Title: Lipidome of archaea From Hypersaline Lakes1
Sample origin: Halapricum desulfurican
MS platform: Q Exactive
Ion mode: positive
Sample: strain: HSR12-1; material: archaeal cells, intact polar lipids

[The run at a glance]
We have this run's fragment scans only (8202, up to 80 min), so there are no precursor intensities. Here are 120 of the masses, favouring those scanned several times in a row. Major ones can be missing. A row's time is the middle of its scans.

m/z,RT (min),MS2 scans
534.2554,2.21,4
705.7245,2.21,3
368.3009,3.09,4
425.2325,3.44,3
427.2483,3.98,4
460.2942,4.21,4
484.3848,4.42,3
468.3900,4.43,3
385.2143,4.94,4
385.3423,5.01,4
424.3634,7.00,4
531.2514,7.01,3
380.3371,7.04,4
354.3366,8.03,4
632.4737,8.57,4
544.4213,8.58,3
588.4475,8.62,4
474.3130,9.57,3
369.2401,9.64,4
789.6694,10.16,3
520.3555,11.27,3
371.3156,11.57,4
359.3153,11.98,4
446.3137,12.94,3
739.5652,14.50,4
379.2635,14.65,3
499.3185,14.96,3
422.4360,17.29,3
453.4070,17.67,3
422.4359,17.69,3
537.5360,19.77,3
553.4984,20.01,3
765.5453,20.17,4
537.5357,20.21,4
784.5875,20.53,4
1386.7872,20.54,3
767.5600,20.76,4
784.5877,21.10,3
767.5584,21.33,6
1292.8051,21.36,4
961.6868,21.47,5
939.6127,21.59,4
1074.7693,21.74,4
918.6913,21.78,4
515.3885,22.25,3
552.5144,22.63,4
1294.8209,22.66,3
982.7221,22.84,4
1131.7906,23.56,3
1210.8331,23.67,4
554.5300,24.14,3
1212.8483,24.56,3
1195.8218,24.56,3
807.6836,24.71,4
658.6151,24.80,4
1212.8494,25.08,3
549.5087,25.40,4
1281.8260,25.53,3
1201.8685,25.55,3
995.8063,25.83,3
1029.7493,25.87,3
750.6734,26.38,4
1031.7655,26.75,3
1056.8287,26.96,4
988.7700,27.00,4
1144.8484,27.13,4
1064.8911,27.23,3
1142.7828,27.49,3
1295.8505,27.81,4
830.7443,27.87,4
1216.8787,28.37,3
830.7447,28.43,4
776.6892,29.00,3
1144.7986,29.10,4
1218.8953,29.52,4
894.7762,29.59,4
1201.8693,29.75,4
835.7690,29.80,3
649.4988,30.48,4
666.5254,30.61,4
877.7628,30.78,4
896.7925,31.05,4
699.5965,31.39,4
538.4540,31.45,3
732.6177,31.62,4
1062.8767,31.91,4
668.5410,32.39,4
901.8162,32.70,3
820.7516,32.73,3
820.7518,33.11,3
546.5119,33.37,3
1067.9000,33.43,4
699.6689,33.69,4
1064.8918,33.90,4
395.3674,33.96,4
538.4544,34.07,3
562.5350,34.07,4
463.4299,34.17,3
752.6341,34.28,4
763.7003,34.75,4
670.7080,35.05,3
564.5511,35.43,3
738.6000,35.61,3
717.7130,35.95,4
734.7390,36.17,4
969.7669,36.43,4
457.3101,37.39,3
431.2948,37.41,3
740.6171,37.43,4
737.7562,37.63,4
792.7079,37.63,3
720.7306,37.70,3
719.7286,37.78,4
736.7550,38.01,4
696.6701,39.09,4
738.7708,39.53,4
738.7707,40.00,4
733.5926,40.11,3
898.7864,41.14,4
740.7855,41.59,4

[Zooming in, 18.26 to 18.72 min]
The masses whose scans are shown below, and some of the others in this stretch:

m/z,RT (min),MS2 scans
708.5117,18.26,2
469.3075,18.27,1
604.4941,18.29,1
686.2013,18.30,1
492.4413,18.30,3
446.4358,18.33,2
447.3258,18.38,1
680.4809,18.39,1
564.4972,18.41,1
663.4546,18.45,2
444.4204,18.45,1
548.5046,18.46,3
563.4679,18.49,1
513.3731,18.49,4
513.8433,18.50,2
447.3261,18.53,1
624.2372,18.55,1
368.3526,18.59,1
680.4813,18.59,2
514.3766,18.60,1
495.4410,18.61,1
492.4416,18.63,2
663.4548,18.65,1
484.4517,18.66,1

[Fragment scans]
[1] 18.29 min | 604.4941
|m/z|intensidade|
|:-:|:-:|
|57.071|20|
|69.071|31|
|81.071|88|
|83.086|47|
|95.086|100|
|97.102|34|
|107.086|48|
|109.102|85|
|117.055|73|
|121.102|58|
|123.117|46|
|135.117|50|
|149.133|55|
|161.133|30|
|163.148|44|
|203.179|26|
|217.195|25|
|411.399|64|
Ion C37H66NO5+, likely [M+NH4]+ of C37H62O5; structure open. (p = 0.78).
Peaks: 217.195 C16H25+ | 163.148 C12H19+ | 161.133 C12H17+ | 149.133 C11H17+ | 135.117 C10H15+ | 123.117 C9H15+ | 121.102 C9H13+ | 117.055 C5H9O3+ | 109.102 C8H13+ | 107.086 C8H11+ | 97.102 C7H13+ | 95.086 C7H11+ | 83.086 C6H11+ | 81.071 C6H9+ | 69.071 C5H9+ | 57.071 C4H9+

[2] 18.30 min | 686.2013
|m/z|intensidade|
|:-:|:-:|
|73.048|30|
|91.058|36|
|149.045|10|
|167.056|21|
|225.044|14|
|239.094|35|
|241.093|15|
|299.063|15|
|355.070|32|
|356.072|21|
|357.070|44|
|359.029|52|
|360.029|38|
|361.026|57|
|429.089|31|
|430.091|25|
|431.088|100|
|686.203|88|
Reads as siloxane background ion. (p = 0.95)

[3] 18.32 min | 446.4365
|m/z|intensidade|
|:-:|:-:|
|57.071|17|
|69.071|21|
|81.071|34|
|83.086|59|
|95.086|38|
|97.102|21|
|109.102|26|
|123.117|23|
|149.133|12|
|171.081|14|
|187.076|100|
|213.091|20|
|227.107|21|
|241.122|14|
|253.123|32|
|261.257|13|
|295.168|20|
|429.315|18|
Ion formula C30H56NO+; adduct and structure open. This ion alone may not settle the call. (p = 0.98).
Peaks: 149.133 C11H17+ | 123.117 C9H15+ | 109.102 C8H13+ | 97.102 C7H13+ | 95.086 C7H11+ | 83.086 C6H11+ | 81.071 C6H9+ | 69.071 C5H9+ | 57.071 C4H9+

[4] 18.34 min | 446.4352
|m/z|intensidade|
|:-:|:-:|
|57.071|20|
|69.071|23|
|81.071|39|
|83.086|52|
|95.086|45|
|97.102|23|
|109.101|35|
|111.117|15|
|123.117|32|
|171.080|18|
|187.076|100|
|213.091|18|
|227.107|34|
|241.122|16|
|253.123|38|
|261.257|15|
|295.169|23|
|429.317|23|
Low-mass fragments fit 123.117 C9H15+, 111.117 C8H15+, 109.101 C8H13+, 97.102 C7H13+, 95.086 C7H11+, 83.086 C6H11+, 81.071 C6H9+. Formula: undetermined. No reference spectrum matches.

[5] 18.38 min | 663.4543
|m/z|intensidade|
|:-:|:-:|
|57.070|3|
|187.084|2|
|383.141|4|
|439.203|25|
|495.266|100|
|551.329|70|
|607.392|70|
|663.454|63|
Ion formula C42H64O4P+; adduct and structure open.

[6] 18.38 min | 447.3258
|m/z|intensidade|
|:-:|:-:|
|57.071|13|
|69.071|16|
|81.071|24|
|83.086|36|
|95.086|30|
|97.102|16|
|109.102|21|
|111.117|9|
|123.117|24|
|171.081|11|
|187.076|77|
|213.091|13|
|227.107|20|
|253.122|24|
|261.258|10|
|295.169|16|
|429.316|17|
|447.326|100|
Ion C31H43O2+, likely [M+H]+ of C31H42O2; structure open. (p = 0.77). Class: Prenol lipids.
Chance of each structure for C31H42O2 [M+H]+: CC(=CCCC(C)=CCC1=C(C)C(=O)c2ccccc2C1=O)CCC=C(C)CCCC(C)C (in silico), p=0.12 | CC(C)=CCCC(C)=CCCC(C)=CCCC1(C)CCc2c(C)c(O)c3ccccc3c2O1, p=0.04 | something else, p=0.84
Peaks: 447.326 C31H43O2+ precursor | 227.107 C15H15O2+ | 213.091 C14H13O2+ | 187.076 C12H11O2+ | 171.081 C12H11O+ | 123.117 C9H15+ | 111.117 C8H15+ | 109.102 C8H13+ | 97.102 C7H13+ | 95.086 C7H11+ | 83.086 C6H11+ | 81.071 C6H9+ | 69.071 C5H9+ | 57.071 C4H9+

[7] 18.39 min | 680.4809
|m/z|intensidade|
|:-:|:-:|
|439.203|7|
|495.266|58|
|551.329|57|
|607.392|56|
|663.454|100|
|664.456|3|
Ion formula C42H67NO4P+; adduct and structure open.

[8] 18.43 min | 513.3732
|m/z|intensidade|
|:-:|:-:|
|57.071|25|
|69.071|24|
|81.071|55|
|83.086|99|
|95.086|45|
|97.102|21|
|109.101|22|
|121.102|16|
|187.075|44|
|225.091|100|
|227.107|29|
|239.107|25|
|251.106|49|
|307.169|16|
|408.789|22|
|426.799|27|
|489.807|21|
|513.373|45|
Tentatively CC(C)=CCCC(C)=CCCC(C)=CCCC(C)=CCCC(C)=CCC1=C(C)C(=O)c2ccccc2C1=O or a related isomer (C36H48O2, [M+H]+). (p = 0.51). Class: Prenol lipids.
Chance of each structure for C36H48O2 [M+H]+: CC(C)=CCCC(C)=CCCC(C)=CCCC(C)=CCCC(C)=CCC1=C(C)C(=O)c2ccccc2C1=O, p=0.33 | something else, p=0.67
Peaks: 513.373 C36H49O2+ precursor | 227.107 C15H15O2+ | 225.091 C15H13O2+ | 187.075 C12H11O2+ | 121.102 C9H13+ | 109.101 C8H13+ | 97.102 C7H13+ | 95.086 C7H11+ | 83.086 C6H11+ | 81.071 C6H9+ | 69.071 C5H9+ | 57.071 C4H9+

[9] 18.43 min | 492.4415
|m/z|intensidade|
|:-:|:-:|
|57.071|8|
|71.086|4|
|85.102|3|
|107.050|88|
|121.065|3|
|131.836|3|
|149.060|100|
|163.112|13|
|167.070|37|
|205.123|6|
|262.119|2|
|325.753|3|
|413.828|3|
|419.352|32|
Tentatively octadecyl 3-(3-tert-butyl-4-hydroxyphenyl)propanoate, CCCCCCCCCCCCCCCCCCOC(=O)CCc1ccc(O)c(C(C)(C)C)c1 or a related isomer (C31H54O3, [M+NH4]+). (p = 0.52). Class: Fatty Acyls.
Chance of each structure for C31H54O3 [M+NH4]+: octadecyl 3-(3-tert-butyl-4-hydroxyphenyl)propanoate, CCCCCCCCCCCCCCCCCCOC(=O)CCc1ccc(O)c(C(C)(C)C)c1, p=0.41 | tetradecyl 3-(3,5-ditert-butyl-4-hydroxyphenyl)propanoate, CCCCCCCCCCCCCCOC(=O)CCc1cc(C(C)(C)C)c(O)c(C(C)(C)C)c1, p=0.04 | something else, p=0.55
Peaks: 205.123 C13H17O2+ | 167.070 C9H11O3+ | 163.112 C11H15O+ | 149.060 C9H9O2+ | 107.050 C7H7O+ | 71.086 C5H11+ | 57.071 C4H9+

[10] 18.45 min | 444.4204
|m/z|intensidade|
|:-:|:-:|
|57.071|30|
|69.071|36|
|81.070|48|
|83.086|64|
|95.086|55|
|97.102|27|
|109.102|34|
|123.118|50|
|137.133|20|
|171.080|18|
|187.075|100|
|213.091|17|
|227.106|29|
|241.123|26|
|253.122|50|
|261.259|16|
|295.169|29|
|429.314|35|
Ion formula probably C30H54NO+. (p = 0.55).
Peaks: 261.259 C19H33+ (loss of C11H21NO) | 137.133 C10H17+ | 123.118 C9H15+ | 109.102 C8H13+ | 97.102 C7H13+ | 95.086 C7H11+ | 83.086 C6H11+ | 81.070 C6H9+ | 69.071 C5H9+ | 57.071 C4H9+

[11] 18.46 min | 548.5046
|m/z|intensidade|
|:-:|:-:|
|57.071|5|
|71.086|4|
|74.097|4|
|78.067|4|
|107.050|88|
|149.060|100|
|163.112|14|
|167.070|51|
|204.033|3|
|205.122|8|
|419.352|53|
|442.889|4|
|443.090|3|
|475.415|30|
Likely Irganox 1076, CCCCCCCCCCCCCCCCCCOC(=O)CCc1cc(C(C)(C)C)c(O)c(C(C)(C)C)c1 or a close isomer (C35H62O3, [M+NH4]+). (p = 0.73). Class: Fatty Acyls.
Peaks: 205.122 C13H17O2+ | 167.070 C9H11O3+ | 163.112 C11H15O+ | 149.060 C9H9O2+ | 107.050 C7H7O+ | 71.086 C5H11+ | 57.071 C4H9+

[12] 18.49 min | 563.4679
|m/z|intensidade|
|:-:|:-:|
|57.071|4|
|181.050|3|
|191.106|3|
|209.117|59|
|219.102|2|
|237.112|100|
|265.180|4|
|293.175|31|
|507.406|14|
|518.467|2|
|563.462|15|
Ion C35H63O5+, likely [M+H]+ of C35H62O5; structure open.

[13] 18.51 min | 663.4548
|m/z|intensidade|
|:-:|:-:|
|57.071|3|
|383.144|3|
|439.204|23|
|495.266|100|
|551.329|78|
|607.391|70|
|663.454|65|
Ion formula C42H64O4P+; adduct and structure open.

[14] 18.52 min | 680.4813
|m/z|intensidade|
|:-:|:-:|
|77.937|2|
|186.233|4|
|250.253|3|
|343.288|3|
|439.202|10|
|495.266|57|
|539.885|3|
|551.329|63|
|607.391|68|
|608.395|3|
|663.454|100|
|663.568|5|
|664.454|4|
Ion formula C42H67NO4P+; adduct and structure open.

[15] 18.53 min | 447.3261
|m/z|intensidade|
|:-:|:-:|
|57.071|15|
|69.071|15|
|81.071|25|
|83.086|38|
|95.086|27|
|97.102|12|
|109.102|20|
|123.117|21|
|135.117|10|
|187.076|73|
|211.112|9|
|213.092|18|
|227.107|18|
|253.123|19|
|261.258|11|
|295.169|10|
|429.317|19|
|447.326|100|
Ion C31H43O2+, likely [M+H]+ of C31H42O2; structure open. (p = 0.77). Class: Prenol lipids.
Chance of each structure for C31H42O2 [M+H]+: CC(=CCCC(C)=CCC1=C(C)C(=O)c2ccccc2C1=O)CCC=C(C)CCCC(C)C (in silico), p=0.12 | CC(C)=CCCC(C)=CCCC(C)=CCCC1(C)CCc2c(C)c(O)c3ccccc3c2O1, p=0.04 | something else, p=0.84
Peaks: 447.326 C31H43O2+ precursor | 429.317 C31H41O+ (loss of H2O) | 261.258 C19H33+ (loss of C12H10O2) | 253.123 C17H17O2+ (loss of C14H26) | 227.107 C15H15O2+ | 213.092 C14H13O2+ | 211.112 C15H15O+ | 187.076 C12H11O2+ | 135.117 C10H15+ | 123.117 C9H15+ | 109.102 C8H13+ | 97.102 C7H13+ | 95.086 C7H11+ | 83.086 C6H11+ | 81.071 C6H9+ | 69.071 C5H9+ | 57.071 C4H9+

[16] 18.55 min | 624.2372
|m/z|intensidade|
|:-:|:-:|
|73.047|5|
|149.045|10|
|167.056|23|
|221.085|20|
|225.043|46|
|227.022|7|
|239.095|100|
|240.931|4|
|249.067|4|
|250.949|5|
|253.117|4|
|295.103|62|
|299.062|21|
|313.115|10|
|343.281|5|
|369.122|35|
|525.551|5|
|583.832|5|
Reads as siloxane background ion. (p = 0.95)

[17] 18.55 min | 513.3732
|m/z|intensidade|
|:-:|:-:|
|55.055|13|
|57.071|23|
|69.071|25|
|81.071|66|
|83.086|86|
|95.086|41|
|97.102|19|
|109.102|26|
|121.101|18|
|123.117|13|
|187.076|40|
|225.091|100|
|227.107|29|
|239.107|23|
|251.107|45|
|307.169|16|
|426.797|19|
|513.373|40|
Tentatively CC(C)=CCCC(C)=CCCC(C)=CCCC(C)=CCCC(C)=CCC1=C(C)C(=O)c2ccccc2C1=O or a related isomer (C36H48O2, [M+H]+). (p = 0.51). Class: Prenol lipids.
Chance of each structure for C36H48O2 [M+H]+: CC(C)=CCCC(C)=CCCC(C)=CCCC(C)=CCCC(C)=CCC1=C(C)C(=O)c2ccccc2C1=O, p=0.33 | something else, p=0.67
Peaks: 513.373 C36H49O2+ precursor | 239.107 C16H15O2+ | 225.091 C15H13O2+ | 187.076 C12H11O2+ | 123.117 C9H15+ | 121.101 C9H13+ | 109.102 C8H13+ | 97.102 C7H13+ | 95.086 C7H11+ | 83.086 C6H11+ | 81.071 C6H9+ | 69.071 C5H9+ | 57.071 C4H9+ | 55.055 C4H7+

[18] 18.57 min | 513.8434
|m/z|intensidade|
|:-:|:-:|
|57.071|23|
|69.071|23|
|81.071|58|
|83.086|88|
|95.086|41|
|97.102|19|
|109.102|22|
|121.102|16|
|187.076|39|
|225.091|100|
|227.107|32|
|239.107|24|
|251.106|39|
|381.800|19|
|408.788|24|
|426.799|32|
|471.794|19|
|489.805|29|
Reads as inorganic or metal-containing ion. A better scan would help confirm this. (p = 0.78)

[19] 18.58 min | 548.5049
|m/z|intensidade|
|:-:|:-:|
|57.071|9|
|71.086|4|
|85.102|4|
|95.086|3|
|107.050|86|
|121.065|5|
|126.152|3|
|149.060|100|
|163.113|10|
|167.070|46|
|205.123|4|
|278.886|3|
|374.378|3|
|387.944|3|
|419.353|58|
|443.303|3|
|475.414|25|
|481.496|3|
Likely Irganox 1076, CCCCCCCCCCCCCCCCCCOC(=O)CCc1cc(C(C)(C)C)c(O)c(C(C)(C)C)c1 or a close isomer (C35H62O3, [M+NH4]+). (p = 0.73). Class: Fatty Acyls.
Peaks: 419.353 C27H47O3+ (loss of C8H19N) | 167.070 C9H11O3+ | 163.113 C11H15O+ | 149.060 C9H9O2+ | 121.065 C8H9O+ | 107.050 C7H7O+ | 85.102 C6H13+ | 57.071 C4H9+

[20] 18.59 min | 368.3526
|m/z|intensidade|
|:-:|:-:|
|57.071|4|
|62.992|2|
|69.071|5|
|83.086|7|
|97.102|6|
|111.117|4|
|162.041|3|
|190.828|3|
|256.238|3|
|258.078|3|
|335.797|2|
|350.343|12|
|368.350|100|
Precursor loses H2O to 350.343. Formula candidates: C23H46NO2+, score 0.96. The first would be C23H45NO2 as [M+H]+. Under C23H46NO2+: assigned product ions: 350.343 C23H44NO+, 111.117 C8H15+, 97.102 C7H13+, 83.086 C6H11+, 69.071 C5H9+, 57.071 C4H9+. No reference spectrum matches.

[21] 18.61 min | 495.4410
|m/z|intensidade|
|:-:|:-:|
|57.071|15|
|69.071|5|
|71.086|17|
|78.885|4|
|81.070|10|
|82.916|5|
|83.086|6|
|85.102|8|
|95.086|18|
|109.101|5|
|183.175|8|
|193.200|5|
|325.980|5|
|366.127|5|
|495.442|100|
Ion formula probably C31H59O4+.
Peaks: 495.442 C31H59O4+ precursor | 183.175 C12H23O+ | 109.101 C8H13+ | 95.086 C7H11+ | 85.102 C6H13+ | 83.086 C6H11+ | 81.070 C6H9+ | 71.086 C5H11+ | 69.071 C5H9+ | 57.071 C4H9+

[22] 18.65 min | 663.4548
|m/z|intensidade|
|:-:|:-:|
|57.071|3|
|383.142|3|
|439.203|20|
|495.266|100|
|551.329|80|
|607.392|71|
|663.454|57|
Ion formula C42H64O4P+; adduct and structure open.

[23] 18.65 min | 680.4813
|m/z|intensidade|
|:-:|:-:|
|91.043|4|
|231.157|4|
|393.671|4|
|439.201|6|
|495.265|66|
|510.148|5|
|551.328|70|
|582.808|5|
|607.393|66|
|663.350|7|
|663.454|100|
Ion formula C42H67NO4P+; adduct and structure open. This ion alone may not settle the call.

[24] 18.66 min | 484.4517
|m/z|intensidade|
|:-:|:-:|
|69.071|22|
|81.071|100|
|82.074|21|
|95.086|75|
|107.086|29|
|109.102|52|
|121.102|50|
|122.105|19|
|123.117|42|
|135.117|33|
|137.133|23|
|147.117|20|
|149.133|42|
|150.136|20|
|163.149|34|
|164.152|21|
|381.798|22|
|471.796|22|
Ion formula C33H58NO+; adduct and structure open. (p = 0.92). Class: Prenol lipids.
Peaks: 163.149 C12H19+ | 149.133 C11H17+ | 147.117 C11H15+ | 137.133 C10H17+ | 135.117 C10H15+ | 123.117 C9H15+ | 121.102 C9H13+ | 109.102 C8H13+ | 107.086 C8H11+ | 95.086 C7H11+ | 81.071 C6H9+ | 69.071 C5H9+

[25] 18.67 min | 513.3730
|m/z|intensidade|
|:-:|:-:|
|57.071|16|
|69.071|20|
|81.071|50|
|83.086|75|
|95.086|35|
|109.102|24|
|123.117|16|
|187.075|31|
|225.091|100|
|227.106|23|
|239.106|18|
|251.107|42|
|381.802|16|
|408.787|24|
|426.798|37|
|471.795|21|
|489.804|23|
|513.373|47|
Tentatively CC(C)=CCCC(C)=CCCC(C)=CCCC(C)=CCCC(C)=CCC1=C(C)C(=O)c2ccccc2C1=O or a related isomer (C36H48O2, [M+H]+). (p = 0.51). Class: Prenol lipids.
Chance of each structure for C36H48O2 [M+H]+: CC(C)=CCCC(C)=CCCC(C)=CCCC(C)=CCCC(C)=CCC1=C(C)C(=O)c2ccccc2C1=O, p=0.33 | something else, p=0.67
Peaks: 513.373 C36H49O2+ precursor | 225.091 C15H13O2+ | 187.075 C12H11O2+ | 123.117 C9H15+ | 109.102 C8H13+ | 95.086 C7H11+ | 83.086 C6H11+ | 81.071 C6H9+ | 69.071 C5H9+ | 57.071 C4H9+

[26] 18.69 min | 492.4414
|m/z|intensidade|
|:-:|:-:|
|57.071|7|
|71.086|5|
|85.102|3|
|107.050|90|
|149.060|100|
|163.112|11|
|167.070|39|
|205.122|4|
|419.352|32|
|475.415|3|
Tentatively octadecyl 3-(3-tert-butyl-4-hydroxyphenyl)propanoate, CCCCCCCCCCCCCCCCCCOC(=O)CCc1ccc(O)c(C(C)(C)C)c1 or a related isomer (C31H54O3, [M+NH4]+). (p = 0.52). Class: Fatty Acyls.
Chance of each structure for C31H54O3 [M+NH4]+: octadecyl 3-(3-tert-butyl-4-hydroxyphenyl)propanoate, CCCCCCCCCCCCCCCCCCOC(=O)CCc1ccc(O)c(C(C)(C)C)c1, p=0.41 | tetradecyl 3-(3,5-ditert-butyl-4-hydroxyphenyl)propanoate, CCCCCCCCCCCCCCOC(=O)CCc1cc(C(C)(C)C)c(O)c(C(C)(C)C)c1, p=0.04 | something else, p=0.55
Peaks: 205.122 C13H17O2+ | 167.070 C9H11O3+ | 163.112 C11H15O+ | 149.060 C9H9O2+ | 107.050 C7H7O+ | 71.086 C5H11+ | 57.071 C4H9+

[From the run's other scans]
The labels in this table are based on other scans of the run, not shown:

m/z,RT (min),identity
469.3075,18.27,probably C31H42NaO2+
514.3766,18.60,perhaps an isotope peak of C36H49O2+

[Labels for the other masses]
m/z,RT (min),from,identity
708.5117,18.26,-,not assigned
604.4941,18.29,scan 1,probably C37H62O5 [M+NH4]+
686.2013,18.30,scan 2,probably a siloxane background ion
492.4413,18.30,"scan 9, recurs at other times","tentatively octadecyl 3-(3-tert-butyl-4-hydroxyphenyl)propanoate or an isomer, C31H54O3 [M+NH4]+, usually a lab contaminant (perhaps background, or a peak's tail)"
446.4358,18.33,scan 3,probably C30H56NO+
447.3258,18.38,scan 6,probably C31H42O2 [M+H]+
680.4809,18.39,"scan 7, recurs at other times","probably C42H67NO4P+ (perhaps background, or a peak's tail)"
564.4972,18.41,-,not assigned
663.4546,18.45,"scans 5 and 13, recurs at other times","probably C42H64O4P+ (perhaps background, or a peak's tail)"
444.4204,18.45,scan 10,tentatively C30H54NO+
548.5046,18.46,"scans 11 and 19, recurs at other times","likely Irganox 1076 or an isomer, C35H62O3 [M+NH4]+, usually a lab contaminant (perhaps background, or a peak's tail)"
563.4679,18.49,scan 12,probably C35H62O5 [M+H]+
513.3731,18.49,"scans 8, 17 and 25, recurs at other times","tentatively CC(C)=CCCC(C)=CCCC(C)=CCCC(C)=CCCC(C)=CCC1=C(C)C(=O)c2ccccc2C1=O or an isomer, C36H48O2 [M+H]+ (perhaps background, or a peak's tail)"
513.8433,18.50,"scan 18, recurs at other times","probably an inorganic or metal-containing ion (perhaps background, or a peak's tail)"
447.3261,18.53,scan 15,probably C31H42O2 [M+H]+
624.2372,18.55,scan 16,probably a siloxane background ion
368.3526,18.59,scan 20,not assigned
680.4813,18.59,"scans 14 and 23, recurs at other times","probably C42H67NO4P+ (perhaps background, or a peak's tail)"
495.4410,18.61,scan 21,tentatively C31H59O4+
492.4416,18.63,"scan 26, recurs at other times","tentatively octadecyl 3-(3-tert-butyl-4-hydroxyphenyl)propanoate or an isomer, C31H54O3 [M+NH4]+, usually a lab contaminant (perhaps background, or a peak's tail)"
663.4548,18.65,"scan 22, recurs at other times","probably C42H64O4P+ (perhaps background, or a peak's tail)"
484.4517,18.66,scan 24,C33H58NO+